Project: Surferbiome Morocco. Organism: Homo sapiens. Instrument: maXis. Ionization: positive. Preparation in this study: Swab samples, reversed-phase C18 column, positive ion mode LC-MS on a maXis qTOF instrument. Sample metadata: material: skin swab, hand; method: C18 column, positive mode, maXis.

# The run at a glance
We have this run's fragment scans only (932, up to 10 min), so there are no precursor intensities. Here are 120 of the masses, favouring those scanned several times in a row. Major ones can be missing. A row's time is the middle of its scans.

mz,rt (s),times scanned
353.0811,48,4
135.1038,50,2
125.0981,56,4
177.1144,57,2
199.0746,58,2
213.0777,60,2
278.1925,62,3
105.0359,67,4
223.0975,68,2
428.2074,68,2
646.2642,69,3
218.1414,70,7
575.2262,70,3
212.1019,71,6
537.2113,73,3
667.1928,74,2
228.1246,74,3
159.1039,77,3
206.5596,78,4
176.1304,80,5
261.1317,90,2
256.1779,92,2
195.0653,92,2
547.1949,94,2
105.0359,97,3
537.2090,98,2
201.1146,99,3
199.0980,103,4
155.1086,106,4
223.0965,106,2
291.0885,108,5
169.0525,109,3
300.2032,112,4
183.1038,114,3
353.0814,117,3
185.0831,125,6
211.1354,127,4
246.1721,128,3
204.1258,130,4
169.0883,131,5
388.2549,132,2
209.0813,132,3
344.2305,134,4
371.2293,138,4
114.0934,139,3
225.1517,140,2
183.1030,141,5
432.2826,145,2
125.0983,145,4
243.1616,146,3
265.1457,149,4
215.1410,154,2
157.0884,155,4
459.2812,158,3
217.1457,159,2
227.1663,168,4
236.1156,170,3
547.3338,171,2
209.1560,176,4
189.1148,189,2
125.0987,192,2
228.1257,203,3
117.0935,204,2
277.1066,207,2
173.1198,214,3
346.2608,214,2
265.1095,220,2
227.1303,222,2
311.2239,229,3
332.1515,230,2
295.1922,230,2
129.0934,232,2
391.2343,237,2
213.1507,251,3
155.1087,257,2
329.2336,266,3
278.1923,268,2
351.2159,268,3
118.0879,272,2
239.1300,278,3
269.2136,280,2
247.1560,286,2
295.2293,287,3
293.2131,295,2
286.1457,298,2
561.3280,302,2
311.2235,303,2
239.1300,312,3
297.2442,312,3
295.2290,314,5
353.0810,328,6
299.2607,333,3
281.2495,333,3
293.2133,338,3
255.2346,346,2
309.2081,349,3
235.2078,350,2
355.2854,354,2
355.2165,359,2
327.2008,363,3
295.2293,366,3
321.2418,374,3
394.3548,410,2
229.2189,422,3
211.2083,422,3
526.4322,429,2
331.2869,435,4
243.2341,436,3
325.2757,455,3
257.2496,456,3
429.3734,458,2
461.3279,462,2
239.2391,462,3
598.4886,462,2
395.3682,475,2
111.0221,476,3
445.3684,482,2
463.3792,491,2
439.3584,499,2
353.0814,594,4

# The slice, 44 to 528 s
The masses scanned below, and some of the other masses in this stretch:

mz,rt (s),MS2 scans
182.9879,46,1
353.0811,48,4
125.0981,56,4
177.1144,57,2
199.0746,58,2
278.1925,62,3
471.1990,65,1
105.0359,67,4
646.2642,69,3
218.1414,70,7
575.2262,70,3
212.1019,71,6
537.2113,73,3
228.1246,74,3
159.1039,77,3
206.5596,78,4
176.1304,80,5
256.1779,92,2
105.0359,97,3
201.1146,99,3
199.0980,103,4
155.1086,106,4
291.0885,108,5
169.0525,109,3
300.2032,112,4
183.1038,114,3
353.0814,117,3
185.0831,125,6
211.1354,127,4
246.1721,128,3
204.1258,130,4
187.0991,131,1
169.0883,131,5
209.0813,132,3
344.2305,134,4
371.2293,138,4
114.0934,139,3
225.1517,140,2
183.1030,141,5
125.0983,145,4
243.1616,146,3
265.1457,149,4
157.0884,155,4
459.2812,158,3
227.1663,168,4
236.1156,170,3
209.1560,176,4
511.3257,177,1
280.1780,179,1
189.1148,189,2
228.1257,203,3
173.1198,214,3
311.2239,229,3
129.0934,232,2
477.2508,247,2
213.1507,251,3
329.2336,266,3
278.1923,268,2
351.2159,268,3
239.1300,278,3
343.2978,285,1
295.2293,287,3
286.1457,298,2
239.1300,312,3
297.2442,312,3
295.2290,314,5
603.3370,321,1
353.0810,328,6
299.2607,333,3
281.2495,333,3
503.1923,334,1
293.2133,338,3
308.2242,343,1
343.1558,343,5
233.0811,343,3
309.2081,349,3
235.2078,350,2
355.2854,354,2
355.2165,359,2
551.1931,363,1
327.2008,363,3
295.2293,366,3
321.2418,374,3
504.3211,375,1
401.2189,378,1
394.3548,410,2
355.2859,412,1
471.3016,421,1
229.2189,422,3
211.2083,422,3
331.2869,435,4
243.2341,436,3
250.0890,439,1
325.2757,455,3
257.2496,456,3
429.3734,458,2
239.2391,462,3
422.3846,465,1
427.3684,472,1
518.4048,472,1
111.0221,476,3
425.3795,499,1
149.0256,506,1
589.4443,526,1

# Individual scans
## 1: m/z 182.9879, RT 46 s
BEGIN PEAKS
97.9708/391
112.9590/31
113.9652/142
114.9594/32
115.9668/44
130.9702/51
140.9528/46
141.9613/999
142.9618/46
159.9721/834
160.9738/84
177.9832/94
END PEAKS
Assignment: Reads as inorganic or metal-containing ion.

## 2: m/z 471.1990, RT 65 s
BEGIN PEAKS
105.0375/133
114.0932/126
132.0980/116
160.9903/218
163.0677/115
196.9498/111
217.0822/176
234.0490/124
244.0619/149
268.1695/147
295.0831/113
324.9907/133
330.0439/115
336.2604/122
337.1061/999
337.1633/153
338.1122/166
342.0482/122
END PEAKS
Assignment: Formula candidates: C25H31N2O5S+, score 0.08.

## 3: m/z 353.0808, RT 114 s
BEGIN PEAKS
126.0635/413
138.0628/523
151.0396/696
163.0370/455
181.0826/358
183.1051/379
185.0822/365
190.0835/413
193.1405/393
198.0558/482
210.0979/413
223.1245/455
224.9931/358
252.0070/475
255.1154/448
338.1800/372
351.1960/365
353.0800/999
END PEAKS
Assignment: Ion formula C18H18KO5+; adduct and structure open. Another ion of the same compound would help confirm this. Much of the strong signal is not assigned to this ion.

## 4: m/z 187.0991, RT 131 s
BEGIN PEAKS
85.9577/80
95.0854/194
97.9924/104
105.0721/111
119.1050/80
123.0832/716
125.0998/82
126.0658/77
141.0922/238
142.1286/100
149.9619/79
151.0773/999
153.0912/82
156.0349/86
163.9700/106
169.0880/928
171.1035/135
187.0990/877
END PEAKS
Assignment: Best ion formula, uncertain: C9H15O4+.
Peak assignments: 95.0854 C7H11+; 105.0721 C8H9+; 123.0832 C8H11O+; 141.0922 C8H13O2+; 151.0773 C9H11O2+; 169.0880 C9H13O3+; 187.0990 C9H15O4+ (precursor)

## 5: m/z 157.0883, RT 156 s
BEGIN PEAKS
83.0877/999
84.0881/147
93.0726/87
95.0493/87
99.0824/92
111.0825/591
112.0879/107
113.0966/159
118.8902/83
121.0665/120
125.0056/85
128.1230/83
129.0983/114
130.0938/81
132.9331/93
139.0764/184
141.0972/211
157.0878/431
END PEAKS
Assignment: Ion formula C8H13O3+; adduct and structure open.
Peak assignments: 83.0877 C6H11+; 95.0493 C6H7O+; 99.0824 C6H11O+; 111.0825 C7H11O+; 113.0966 C7H13O+; 121.0665 C8H9O+; 139.0764 C8H11O2+; 157.0878 C8H13O3+ (precursor)
Possible structures (probability): Suberic acid, O=C(O)CCCCCCC(=O)O as [M+H-H2O]+ (14%); 3,3,5-trimethyloxane-2,6-dione, CC1CC(C)(C)C(=O)OC1=O as [M+H]+ (7%); 3,3,5,5-tetramethyloxolane-2,4-dione, CC1(C)OC(=O)C(C)(C)C1=O as [M+H]+ (4%); other (75%)

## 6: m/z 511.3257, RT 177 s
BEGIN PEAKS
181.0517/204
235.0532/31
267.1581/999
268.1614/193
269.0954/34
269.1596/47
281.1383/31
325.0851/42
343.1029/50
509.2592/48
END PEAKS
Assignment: Ion formula C26H48NaO8+; adduct and structure open.
Peak assignments: 181.0517 C9H9O4+; 267.1581 C13H24NaO4+; 269.1596 C11H25O7+

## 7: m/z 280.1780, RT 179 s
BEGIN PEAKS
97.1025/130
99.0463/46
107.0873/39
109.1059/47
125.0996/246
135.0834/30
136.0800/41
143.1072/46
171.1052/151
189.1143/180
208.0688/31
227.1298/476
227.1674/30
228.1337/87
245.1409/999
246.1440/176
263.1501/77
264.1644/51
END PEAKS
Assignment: C12H26NO6+; most likely C12H22O6 as [M+NH4]+. No structure assigned.
Peak assignments: 97.1025 C7H13+; 99.0463 C5H7O2+; 143.1072 C8H15O2+; 189.1143 C9H17O4+; 227.1298 C12H19O4+; 245.1409 C12H21O5+; 263.1501 C12H23O6+

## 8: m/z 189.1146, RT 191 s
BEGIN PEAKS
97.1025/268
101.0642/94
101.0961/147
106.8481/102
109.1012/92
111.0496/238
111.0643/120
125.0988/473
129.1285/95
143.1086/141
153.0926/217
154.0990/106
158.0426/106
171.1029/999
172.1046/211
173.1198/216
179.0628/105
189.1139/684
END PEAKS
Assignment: Ion formula C9H17O4+; adduct and structure open.
Peak assignments: 97.1025 C7H13+; 101.0961 C6H13O+; 109.1012 C8H13+; 125.0988 C8H13O+; 143.1086 C8H15O2+; 153.0926 C9H13O2+; 171.1029 C9H15O3+; 189.1139 C9H17O4+ (precursor)

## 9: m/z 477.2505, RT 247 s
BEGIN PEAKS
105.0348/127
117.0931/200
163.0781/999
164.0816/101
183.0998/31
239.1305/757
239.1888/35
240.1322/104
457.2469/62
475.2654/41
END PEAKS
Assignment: Ion formula C26H37O8+; adduct and structure open.
Peak assignments: 105.0348 C7H5O+; 117.0931 C6H13O2+; 163.0781 C10H11O2+; 239.1305 C13H19O4+

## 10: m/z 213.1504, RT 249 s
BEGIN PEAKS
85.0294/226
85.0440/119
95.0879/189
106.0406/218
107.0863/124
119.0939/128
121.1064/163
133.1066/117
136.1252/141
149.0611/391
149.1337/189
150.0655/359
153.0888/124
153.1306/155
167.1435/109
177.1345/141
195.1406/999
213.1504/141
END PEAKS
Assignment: Ion formula C12H21O3+; adduct and structure open.
Peak assignments: 85.0294 C4H5O2+; 95.0879 C7H11+; 107.0863 C8H11+; 149.1337 C11H17+; 167.1435 C11H19O+; 195.1406 C12H19O2+; 213.1504 C12H21O3+ (precursor)

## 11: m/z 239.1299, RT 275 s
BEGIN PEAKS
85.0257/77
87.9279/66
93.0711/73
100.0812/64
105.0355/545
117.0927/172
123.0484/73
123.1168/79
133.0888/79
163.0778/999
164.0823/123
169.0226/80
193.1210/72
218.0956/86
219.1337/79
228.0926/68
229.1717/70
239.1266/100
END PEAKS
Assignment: C13H19O4+; most likely C13H18O4 as [M+H]+. No structure assigned. Likely class: Benzene and substituted derivatives.
Peak assignments: 93.0711 C7H9+; 105.0355 C7H5O+; 117.0927 C6H13O2+; 123.1168 C9H15+; 133.0888 C6H13O3+; 163.0778 C10H11O2+
Possible structures for C13H18O4 [M+H]+ (probability): 1-(2-hydroxypropoxy)propan-2-yl benzoate, CC(O)COCC(C)OC(=O)c1ccccc1 (38%); 1-(1-hydroxypropan-2-yloxy)propan-2-yl benzoate, CC(CO)OCC(C)OC(=O)c1ccccc1 (11%); other (51%)

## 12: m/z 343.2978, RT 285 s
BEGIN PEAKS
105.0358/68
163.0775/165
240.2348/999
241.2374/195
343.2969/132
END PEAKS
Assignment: Ion formula C19H39N2O3+; adduct and structure open.
Peak assignments: 105.0358 C7H5O+; 163.0775 C10H11O2+; 240.2348 C15H30NO+; 343.2969 C19H39N2O3+ (precursor)

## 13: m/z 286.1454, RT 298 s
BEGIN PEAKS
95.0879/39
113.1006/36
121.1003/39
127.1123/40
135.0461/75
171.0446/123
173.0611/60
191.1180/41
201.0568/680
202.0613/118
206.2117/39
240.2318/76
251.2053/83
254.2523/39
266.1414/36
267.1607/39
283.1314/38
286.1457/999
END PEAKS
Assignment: Ion formula C17H20NO3+; adduct and structure open.
Peak assignments: 95.0879 C7H11+; 127.1123 C8H15O+; 135.0461 C8H7O2+; 171.0446 C11H7O2+; 173.0611 C11H9O2+; 201.0568 C12H9O3+; 286.1457 C17H20NO3+ (precursor)

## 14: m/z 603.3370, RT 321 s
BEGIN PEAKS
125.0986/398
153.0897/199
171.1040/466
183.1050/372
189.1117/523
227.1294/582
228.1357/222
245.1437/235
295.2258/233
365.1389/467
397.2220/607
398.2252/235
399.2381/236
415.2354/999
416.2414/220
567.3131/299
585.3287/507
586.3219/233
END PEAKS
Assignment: Best ion formula, uncertain: C30H51O12+.
Peak assignments: 125.0986 C8H13O+; 171.1040 C9H15O3+; 183.1050 C10H15O3+; 189.1117 C9H17O4+; 227.1294 C12H19O4+; 397.2220 C21H33O7+; 399.2381 C21H35O7+; 415.2354 C21H35O8+; 585.3287 C30H49O11+

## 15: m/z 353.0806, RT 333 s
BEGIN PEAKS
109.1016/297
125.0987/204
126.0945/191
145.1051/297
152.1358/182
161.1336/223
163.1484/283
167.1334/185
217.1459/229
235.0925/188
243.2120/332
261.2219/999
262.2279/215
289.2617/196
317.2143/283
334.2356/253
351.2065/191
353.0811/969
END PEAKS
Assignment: By mass alone: 125.0987 C8H13O+.

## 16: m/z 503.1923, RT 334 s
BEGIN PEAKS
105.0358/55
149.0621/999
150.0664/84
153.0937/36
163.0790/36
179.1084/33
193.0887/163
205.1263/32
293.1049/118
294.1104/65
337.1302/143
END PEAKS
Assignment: C26H31O10+; most likely C26H30O10 as [M+H]+. No structure assigned.
Peak assignments: 105.0358 C7H5O+; 149.0621 C9H9O2+; 193.0887 C11H13O3+; 293.1049 C15H17O6+; 337.1302 C17H21O7+
Possible structures for C26H30O10 [M+H]+ (probability): O=C(CCC(=O)OCCOCCOC(=O)c1ccccc1)OCCOCCOC(=O)c1ccccc1 (in silico) (22%); other (78%)

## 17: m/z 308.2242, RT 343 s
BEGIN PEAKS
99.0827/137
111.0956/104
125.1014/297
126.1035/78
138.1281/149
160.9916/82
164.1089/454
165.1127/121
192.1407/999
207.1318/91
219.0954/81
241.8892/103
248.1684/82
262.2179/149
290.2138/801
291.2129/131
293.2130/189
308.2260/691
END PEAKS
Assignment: Ion formula C18H30NO3+; adduct and structure open.
Peak assignments: 99.0827 C6H11O+; 138.1281 C9H16N+; 164.1089 C10H14NO+; 192.1407 C12H18NO+; 248.1684 C15H22NO2+; 262.2179 C17H28NO+; 290.2138 C18H28NO2+; 308.2260 C18H30NO3+ (precursor)

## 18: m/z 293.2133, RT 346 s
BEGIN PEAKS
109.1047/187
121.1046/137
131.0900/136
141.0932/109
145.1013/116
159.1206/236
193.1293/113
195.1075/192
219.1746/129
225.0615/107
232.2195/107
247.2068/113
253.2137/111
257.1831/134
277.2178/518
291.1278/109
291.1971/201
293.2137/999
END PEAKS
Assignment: Best ion formula, uncertain: C18H29O3+. May be an in-source fragment.

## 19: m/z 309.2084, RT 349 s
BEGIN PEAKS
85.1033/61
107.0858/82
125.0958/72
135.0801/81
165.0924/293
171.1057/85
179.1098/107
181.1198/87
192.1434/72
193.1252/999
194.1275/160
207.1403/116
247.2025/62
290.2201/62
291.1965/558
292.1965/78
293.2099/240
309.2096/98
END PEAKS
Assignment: C18H29O4+; most likely C18H28O4 as [M+H]+. No structure assigned.
Peak assignments: 85.1033 C6H13+; 107.0858 C8H11+; 125.0958 C8H13O+; 135.0801 C9H11O+; 165.0924 C10H13O2+; 179.1098 C11H15O2+; 193.1252 C12H17O2+; 207.1403 C13H19O2+; 291.1965 C18H27O3+; 309.2096 C18H29O4+ (precursor)

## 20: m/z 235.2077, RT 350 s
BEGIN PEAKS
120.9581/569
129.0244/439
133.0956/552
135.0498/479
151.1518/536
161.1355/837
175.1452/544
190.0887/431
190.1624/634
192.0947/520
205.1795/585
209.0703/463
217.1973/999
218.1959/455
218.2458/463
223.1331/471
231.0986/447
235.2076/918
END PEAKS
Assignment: Best ion formula, uncertain: C16H27O+. Much of the strong signal is not assigned to this ion.

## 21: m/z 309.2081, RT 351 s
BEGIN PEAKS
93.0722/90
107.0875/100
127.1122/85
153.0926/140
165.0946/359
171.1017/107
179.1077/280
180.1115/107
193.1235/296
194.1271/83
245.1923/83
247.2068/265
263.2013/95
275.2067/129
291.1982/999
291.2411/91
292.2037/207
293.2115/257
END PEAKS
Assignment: Tentatively the lipid FA 18:4;O2 (C18H28O4, [M+H]+).
Peak assignments: 93.0722 C7H9+; 107.0875 C8H11+; 127.1122 C8H15O+; 153.0926 C9H13O2+; 171.1017 C9H15O3+; 179.1077 C11H15O2+; 193.1235 C12H17O2+; 245.1923 C17H25O+; 247.2068 C17H27O+; 263.2013 C17H27O2+; 291.1982 C18H27O3+

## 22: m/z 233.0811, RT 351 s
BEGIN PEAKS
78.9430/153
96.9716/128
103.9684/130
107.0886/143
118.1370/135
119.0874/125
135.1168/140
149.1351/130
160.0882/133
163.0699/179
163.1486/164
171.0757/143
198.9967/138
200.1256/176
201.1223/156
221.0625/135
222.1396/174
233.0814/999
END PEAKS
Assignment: No annotation.

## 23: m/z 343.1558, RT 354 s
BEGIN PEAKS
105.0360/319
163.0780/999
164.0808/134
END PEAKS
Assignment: Tentatively Di(propylene glycol) dibenzoate, CC(COCC(C)OC(=O)c1ccccc1)OC(=O)c1ccccc1 (C20H22O5, [M+H]+). A better scan would help confirm this.
Peak assignments: 105.0360 C7H5O+; 163.0780 C10H11O2+
Possible structures for C20H22O5 [M+H]+ (probability): Di(propylene glycol) dibenzoate, CC(COCC(C)OC(=O)c1ccccc1)OC(=O)c1ccccc1 (59%); 2-(2-benzoyloxypropoxy)propyl benzoate, CC(COC(=O)c1ccccc1)OCC(C)OC(=O)c1ccccc1 (7%); 3-(3-benzoyloxypropoxy)propyl benzoate, O=C(OCCCOCCCOC(=O)c1ccccc1)c1ccccc1 (5%); other (29%)

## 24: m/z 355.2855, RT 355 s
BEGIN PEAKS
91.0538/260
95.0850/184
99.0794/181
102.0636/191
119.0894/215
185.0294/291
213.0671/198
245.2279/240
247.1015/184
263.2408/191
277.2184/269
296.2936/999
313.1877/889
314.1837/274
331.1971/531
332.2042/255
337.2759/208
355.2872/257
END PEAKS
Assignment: Best ion formula, uncertain: C21H39O4+. The call may need more than this one scan. Much of the strong signal is not assigned to this ion.

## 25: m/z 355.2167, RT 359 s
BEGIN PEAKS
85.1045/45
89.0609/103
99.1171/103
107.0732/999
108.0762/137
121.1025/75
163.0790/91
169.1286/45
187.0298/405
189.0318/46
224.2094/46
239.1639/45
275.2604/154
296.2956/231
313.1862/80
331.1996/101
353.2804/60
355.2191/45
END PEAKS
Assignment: Best ion formula, uncertain: C16H35O6S+. A better scan would help confirm this. Much of the strong signal is not assigned to this ion.

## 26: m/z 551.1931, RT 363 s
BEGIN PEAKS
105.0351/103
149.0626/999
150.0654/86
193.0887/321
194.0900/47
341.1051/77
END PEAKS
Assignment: C30H31O10+; most likely C30H30O10 as [M+H]+. No structure assigned. Likely class: Benzene and substituted derivatives.
Peak assignments: 105.0351 C7H5O+; 149.0626 C9H9O2+; 193.0887 C11H13O3+; 341.1051 C19H17O6+
Possible structures for C30H30O10 [M+H]+ (probability): O=C(OCCOCCOC(=O)c1ccccc1C(=O)OCCOCCOC(=O)c1ccccc1)c1ccccc1 (in silico) (22%); other (78%)

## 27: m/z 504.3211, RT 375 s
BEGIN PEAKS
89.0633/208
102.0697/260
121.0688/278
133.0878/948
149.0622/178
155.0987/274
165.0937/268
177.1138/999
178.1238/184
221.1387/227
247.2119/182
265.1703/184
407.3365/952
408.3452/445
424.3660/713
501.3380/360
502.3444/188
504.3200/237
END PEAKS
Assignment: Tentatively C12-alkyl-5-ethoxy-sulfate, CCCCCCCCCCCCOCCOCCOCCOCCOCCOS(=O)(=O)O or a related isomer (C22H46O9S, [M+NH4]+). A better scan would help confirm this.
Peak assignments: 121.0688 C5H13OS+; 133.0878 C6H13O3+; 149.0622 C9H9O2+; 165.0937 C10H13O2+; 177.1138 C8H17O4+; 178.1238 C11H16NO+; 247.2119 C14H31OS+; 407.3365 C22H47O6+; 504.3200 C22H50NO9S+ (precursor)

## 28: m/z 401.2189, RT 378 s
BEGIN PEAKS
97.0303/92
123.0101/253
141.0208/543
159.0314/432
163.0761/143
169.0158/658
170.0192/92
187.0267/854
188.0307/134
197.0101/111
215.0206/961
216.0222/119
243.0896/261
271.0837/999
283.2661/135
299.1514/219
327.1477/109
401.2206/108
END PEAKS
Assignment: C20H33O8+; most likely C20H32O8 as [M+H]+. No structure assigned. Likely class: Carboxylic acids and derivatives.
Peak assignments: 97.0303 C5H5O2+; 141.0208 C6H5O4+; 159.0314 C6H7O5+; 163.0761 C10H11O2+; 169.0158 C7H5O5+; 187.0267 C7H7O6+; 197.0101 C8H5O6+; 215.0206 C8H7O7+; 243.0896 C11H15O6+; 271.0837 C12H15O7+; 299.1514 C15H23O6+; 327.1477 C16H23O7+; 401.2206 C20H33O8+ (precursor)

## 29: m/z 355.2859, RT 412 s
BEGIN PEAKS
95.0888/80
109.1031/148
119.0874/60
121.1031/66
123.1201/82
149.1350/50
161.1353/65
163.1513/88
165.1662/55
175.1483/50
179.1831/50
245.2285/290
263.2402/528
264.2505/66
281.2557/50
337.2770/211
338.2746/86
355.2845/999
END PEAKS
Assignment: Tentative: MG 18:2 (C21H38O4, [M+H]+). The chain is known only by its carbons and double bonds.
Peak assignments: 109.1031 C8H13+; 119.0874 C9H11+; 121.1031 C9H13+; 149.1350 C11H17+; 161.1353 C12H17+; 163.1513 C12H19+; 165.1662 C12H21+; 175.1483 C13H19+; 245.2285 C18H29+; 263.2402 C18H31O+; 355.2845 C21H39O4+ (precursor)

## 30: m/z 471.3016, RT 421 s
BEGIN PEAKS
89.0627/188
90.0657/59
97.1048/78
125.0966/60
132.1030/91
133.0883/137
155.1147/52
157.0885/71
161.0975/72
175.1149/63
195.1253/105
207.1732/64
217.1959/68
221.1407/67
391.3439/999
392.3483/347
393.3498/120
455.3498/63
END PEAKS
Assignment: C22H47O8S+; most likely C22H46O8S as [M+H]+. No structure assigned. Another ion of the same compound would help confirm this.
Peak assignments: 125.0966 C8H13O+; 133.0883 C6H13O3+; 157.0885 C8H13O3+; 161.0975 C11H13O+; 195.1253 C8H19O5+; 217.1959 C16H25+; 221.1407 C10H21O5+; 391.3439 C22H47O5+

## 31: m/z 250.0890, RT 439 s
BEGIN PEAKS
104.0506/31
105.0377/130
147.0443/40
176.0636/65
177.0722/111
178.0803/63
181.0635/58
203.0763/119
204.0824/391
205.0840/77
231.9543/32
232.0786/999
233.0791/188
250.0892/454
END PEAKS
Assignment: Ion formula C16H12NO2+; adduct and structure open. May be an in-source fragment.
Peak assignments: 147.0443 C9H7O2+; 177.0722 C14H9+; 204.0824 C15H10N+; 232.0786 C16H10NO+; 250.0892 C16H12NO2+ (precursor)

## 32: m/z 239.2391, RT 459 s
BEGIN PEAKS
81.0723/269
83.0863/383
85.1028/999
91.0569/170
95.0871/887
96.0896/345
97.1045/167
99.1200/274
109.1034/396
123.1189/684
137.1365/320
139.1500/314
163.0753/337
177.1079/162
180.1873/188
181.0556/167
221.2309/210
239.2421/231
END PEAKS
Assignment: Ion formula C16H31O+; adduct and structure open.
Peak assignments: 81.0723 C6H9+; 83.0863 C6H11+; 85.1028 C6H13+; 95.0871 C7H11+; 109.1034 C8H13+; 123.1189 C9H15+; 139.1500 C10H19+

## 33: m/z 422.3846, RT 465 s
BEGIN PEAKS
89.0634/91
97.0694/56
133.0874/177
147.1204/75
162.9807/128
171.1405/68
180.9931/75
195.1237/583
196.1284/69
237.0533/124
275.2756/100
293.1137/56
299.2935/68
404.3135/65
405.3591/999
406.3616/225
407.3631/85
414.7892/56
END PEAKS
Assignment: Tentatively 2-[2-[2-(2-pentadecoxyethoxy)ethoxy]ethoxy]ethanol, CCCCCCCCCCCCCCCOCCOCCOCCOCCO or a related isomer (C23H48O5, [M+NH4]+). A better scan would help confirm this.
Peak assignments: 171.1405 C10H19O2+; 195.1237 C8H19O5+; 275.2756 C20H35+; 405.3591 C23H49O5+

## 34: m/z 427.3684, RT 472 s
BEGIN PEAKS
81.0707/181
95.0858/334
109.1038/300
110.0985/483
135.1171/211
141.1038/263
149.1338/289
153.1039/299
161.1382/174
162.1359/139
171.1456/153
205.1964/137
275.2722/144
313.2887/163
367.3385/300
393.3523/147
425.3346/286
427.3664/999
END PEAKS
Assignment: By mass alone: 110.0985 C7H12N+, 109.1038 C8H13+. Formula candidates: C23H47N4O3+, score 0.14; C28H47N2O+, score 0.09.

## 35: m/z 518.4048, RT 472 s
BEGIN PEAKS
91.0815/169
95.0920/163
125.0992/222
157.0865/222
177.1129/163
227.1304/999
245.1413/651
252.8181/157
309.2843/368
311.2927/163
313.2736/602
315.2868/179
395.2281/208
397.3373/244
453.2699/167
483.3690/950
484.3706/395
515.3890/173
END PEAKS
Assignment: Ion formula C28H56NO7+; adduct and structure open. Likely class: Glycerolipids. A better scan would help confirm this.
Peak assignments: 157.0865 C8H13O3+; 227.1304 C12H19O4+; 245.1413 C12H21O5+; 309.2843 C20H37O2+; 313.2736 C19H37O3+; 483.3690 C28H51O6+

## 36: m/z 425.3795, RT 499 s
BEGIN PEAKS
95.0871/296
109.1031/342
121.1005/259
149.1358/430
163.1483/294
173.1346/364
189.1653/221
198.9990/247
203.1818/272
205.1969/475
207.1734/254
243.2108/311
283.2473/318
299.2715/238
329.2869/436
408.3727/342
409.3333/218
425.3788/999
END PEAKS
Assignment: Ion formula C30H49O+; adduct and structure open.
Peak assignments: 95.0871 C7H11+; 109.1031 C8H13+; 121.1005 C9H13+; 163.1483 C12H19+; 173.1346 C13H17+; 189.1653 C14H21+; 203.1818 C15H23+; 205.1969 C15H25+; 243.2108 C18H27+; 283.2473 C21H31+; 329.2869 C23H37O+; 425.3788 C30H49O+ (precursor)

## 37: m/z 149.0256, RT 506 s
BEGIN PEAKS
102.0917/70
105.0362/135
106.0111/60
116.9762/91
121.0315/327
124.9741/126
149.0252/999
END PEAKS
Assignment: Mass differences fit CO to 121.0315, CO2 to 105.0362.

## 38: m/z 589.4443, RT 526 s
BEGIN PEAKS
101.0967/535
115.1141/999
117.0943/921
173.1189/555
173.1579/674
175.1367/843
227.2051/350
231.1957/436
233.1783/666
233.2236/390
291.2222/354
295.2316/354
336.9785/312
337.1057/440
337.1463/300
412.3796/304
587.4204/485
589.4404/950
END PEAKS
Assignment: By mass alone: 115.1141 C7H15O+.

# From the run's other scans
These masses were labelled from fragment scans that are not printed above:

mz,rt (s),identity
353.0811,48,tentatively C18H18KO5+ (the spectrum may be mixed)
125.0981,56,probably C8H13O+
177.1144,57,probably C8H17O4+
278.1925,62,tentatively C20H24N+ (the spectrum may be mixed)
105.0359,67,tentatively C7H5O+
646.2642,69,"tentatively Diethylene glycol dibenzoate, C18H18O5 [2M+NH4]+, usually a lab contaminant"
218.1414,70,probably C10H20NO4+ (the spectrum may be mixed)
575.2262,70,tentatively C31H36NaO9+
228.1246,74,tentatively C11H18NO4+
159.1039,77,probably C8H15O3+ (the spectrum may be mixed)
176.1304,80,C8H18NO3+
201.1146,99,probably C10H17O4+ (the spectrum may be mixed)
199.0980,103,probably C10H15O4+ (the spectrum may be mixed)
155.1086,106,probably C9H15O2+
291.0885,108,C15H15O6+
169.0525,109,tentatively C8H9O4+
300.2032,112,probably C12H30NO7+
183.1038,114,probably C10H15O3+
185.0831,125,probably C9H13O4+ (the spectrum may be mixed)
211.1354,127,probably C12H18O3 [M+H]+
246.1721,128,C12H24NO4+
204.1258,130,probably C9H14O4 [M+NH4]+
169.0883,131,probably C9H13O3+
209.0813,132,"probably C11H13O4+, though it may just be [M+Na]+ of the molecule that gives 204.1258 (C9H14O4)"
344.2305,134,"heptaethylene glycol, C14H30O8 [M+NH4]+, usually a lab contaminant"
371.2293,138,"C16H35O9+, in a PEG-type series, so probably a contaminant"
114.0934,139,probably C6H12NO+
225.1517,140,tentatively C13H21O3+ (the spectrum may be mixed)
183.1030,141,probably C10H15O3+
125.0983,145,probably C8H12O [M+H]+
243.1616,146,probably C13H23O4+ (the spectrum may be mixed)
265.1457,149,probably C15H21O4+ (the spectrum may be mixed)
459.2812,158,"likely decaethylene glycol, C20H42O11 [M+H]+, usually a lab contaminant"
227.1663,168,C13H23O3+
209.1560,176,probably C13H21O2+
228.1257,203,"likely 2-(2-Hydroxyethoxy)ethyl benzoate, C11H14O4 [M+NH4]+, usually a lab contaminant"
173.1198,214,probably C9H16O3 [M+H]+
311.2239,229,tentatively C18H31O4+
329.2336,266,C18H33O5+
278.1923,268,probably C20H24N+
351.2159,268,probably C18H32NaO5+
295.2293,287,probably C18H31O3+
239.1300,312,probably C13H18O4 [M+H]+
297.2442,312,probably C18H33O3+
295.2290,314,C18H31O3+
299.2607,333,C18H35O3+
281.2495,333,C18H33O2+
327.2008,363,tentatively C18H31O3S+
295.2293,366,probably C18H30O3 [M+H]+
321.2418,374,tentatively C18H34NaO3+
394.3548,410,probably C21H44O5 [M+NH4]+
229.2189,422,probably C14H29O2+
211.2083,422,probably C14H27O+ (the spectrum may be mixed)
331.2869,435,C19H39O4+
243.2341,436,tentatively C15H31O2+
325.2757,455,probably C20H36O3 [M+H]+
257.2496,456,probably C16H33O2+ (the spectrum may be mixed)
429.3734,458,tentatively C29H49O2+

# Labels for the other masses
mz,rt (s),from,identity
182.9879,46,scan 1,probably an inorganic or metal-containing ion
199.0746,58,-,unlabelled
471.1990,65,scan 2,unlabelled
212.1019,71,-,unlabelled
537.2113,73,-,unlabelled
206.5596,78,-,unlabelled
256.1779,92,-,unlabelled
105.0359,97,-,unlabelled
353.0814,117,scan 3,probably C18H18KO5+ (the spectrum may be mixed)
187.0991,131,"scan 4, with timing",probably [M+H]+ of the molecule that gives 204.1258 (C9H14O4)
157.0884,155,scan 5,C8H13O3+
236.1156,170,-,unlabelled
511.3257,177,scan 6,C26H48NaO8+
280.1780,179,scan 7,probably C12H22O6 [M+NH4]+
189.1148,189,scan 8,C9H17O4+
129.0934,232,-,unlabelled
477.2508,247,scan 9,C26H37O8+
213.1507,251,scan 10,C12H21O3+
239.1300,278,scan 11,probably C13H18O4 [M+H]+
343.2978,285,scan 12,C19H39N2O3+
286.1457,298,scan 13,C17H20NO3+
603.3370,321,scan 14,tentatively C30H51O12+
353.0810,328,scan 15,unlabelled
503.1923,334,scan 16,probably C26H30O10 [M+H]+
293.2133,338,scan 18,tentatively C18H29O3+
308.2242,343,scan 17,C18H30NO3+
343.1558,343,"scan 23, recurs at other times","tentatively Di(propylene glycol) dibenzoate, C20H22O5 [M+H]+, usually a lab contaminant (perhaps background, or a peak's tail)"
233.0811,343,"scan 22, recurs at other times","unlabelled (perhaps background, or a peak's tail)"
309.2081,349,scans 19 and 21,"tentatively FA 18:4;O2, C18H28O4 [M+H]+"
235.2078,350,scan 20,tentatively C16H27O+ (the spectrum may be mixed)
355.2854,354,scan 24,tentatively C21H39O4+ (the spectrum may be mixed)
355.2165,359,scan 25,tentatively C16H35O6S+ (the spectrum may be mixed)
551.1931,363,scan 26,probably C30H30O10 [M+H]+
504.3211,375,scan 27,"tentatively C12-alkyl-5-ethoxy-sulfate or an isomer, C22H46O9S [M+NH4]+, usually a lab contaminant"
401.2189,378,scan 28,probably C20H32O8 [M+H]+
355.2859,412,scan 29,"tentatively MG 18:2 or an isomer, C21H38O4 [M+H]+"
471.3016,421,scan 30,probably C22H46O8S [M+H]+
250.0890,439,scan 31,C16H12NO2+
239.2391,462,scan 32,C16H31O+
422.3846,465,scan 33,"tentatively 2-[2-[2-(2-pentadecoxyethoxy)ethoxy]ethoxy]ethanol or an isomer, C23H48O5 [M+NH4]+, usually a lab contaminant"
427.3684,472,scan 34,unlabelled
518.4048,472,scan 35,probably C28H56NO7+
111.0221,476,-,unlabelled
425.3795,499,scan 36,C30H49O+
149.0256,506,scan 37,unlabelled
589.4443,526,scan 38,unlabelled

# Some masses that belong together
- At 130 s, 2 masses probably come from one molecule, C9H14O4: 204.1258 [M+NH4]+ and 187.0991 [M+H]+.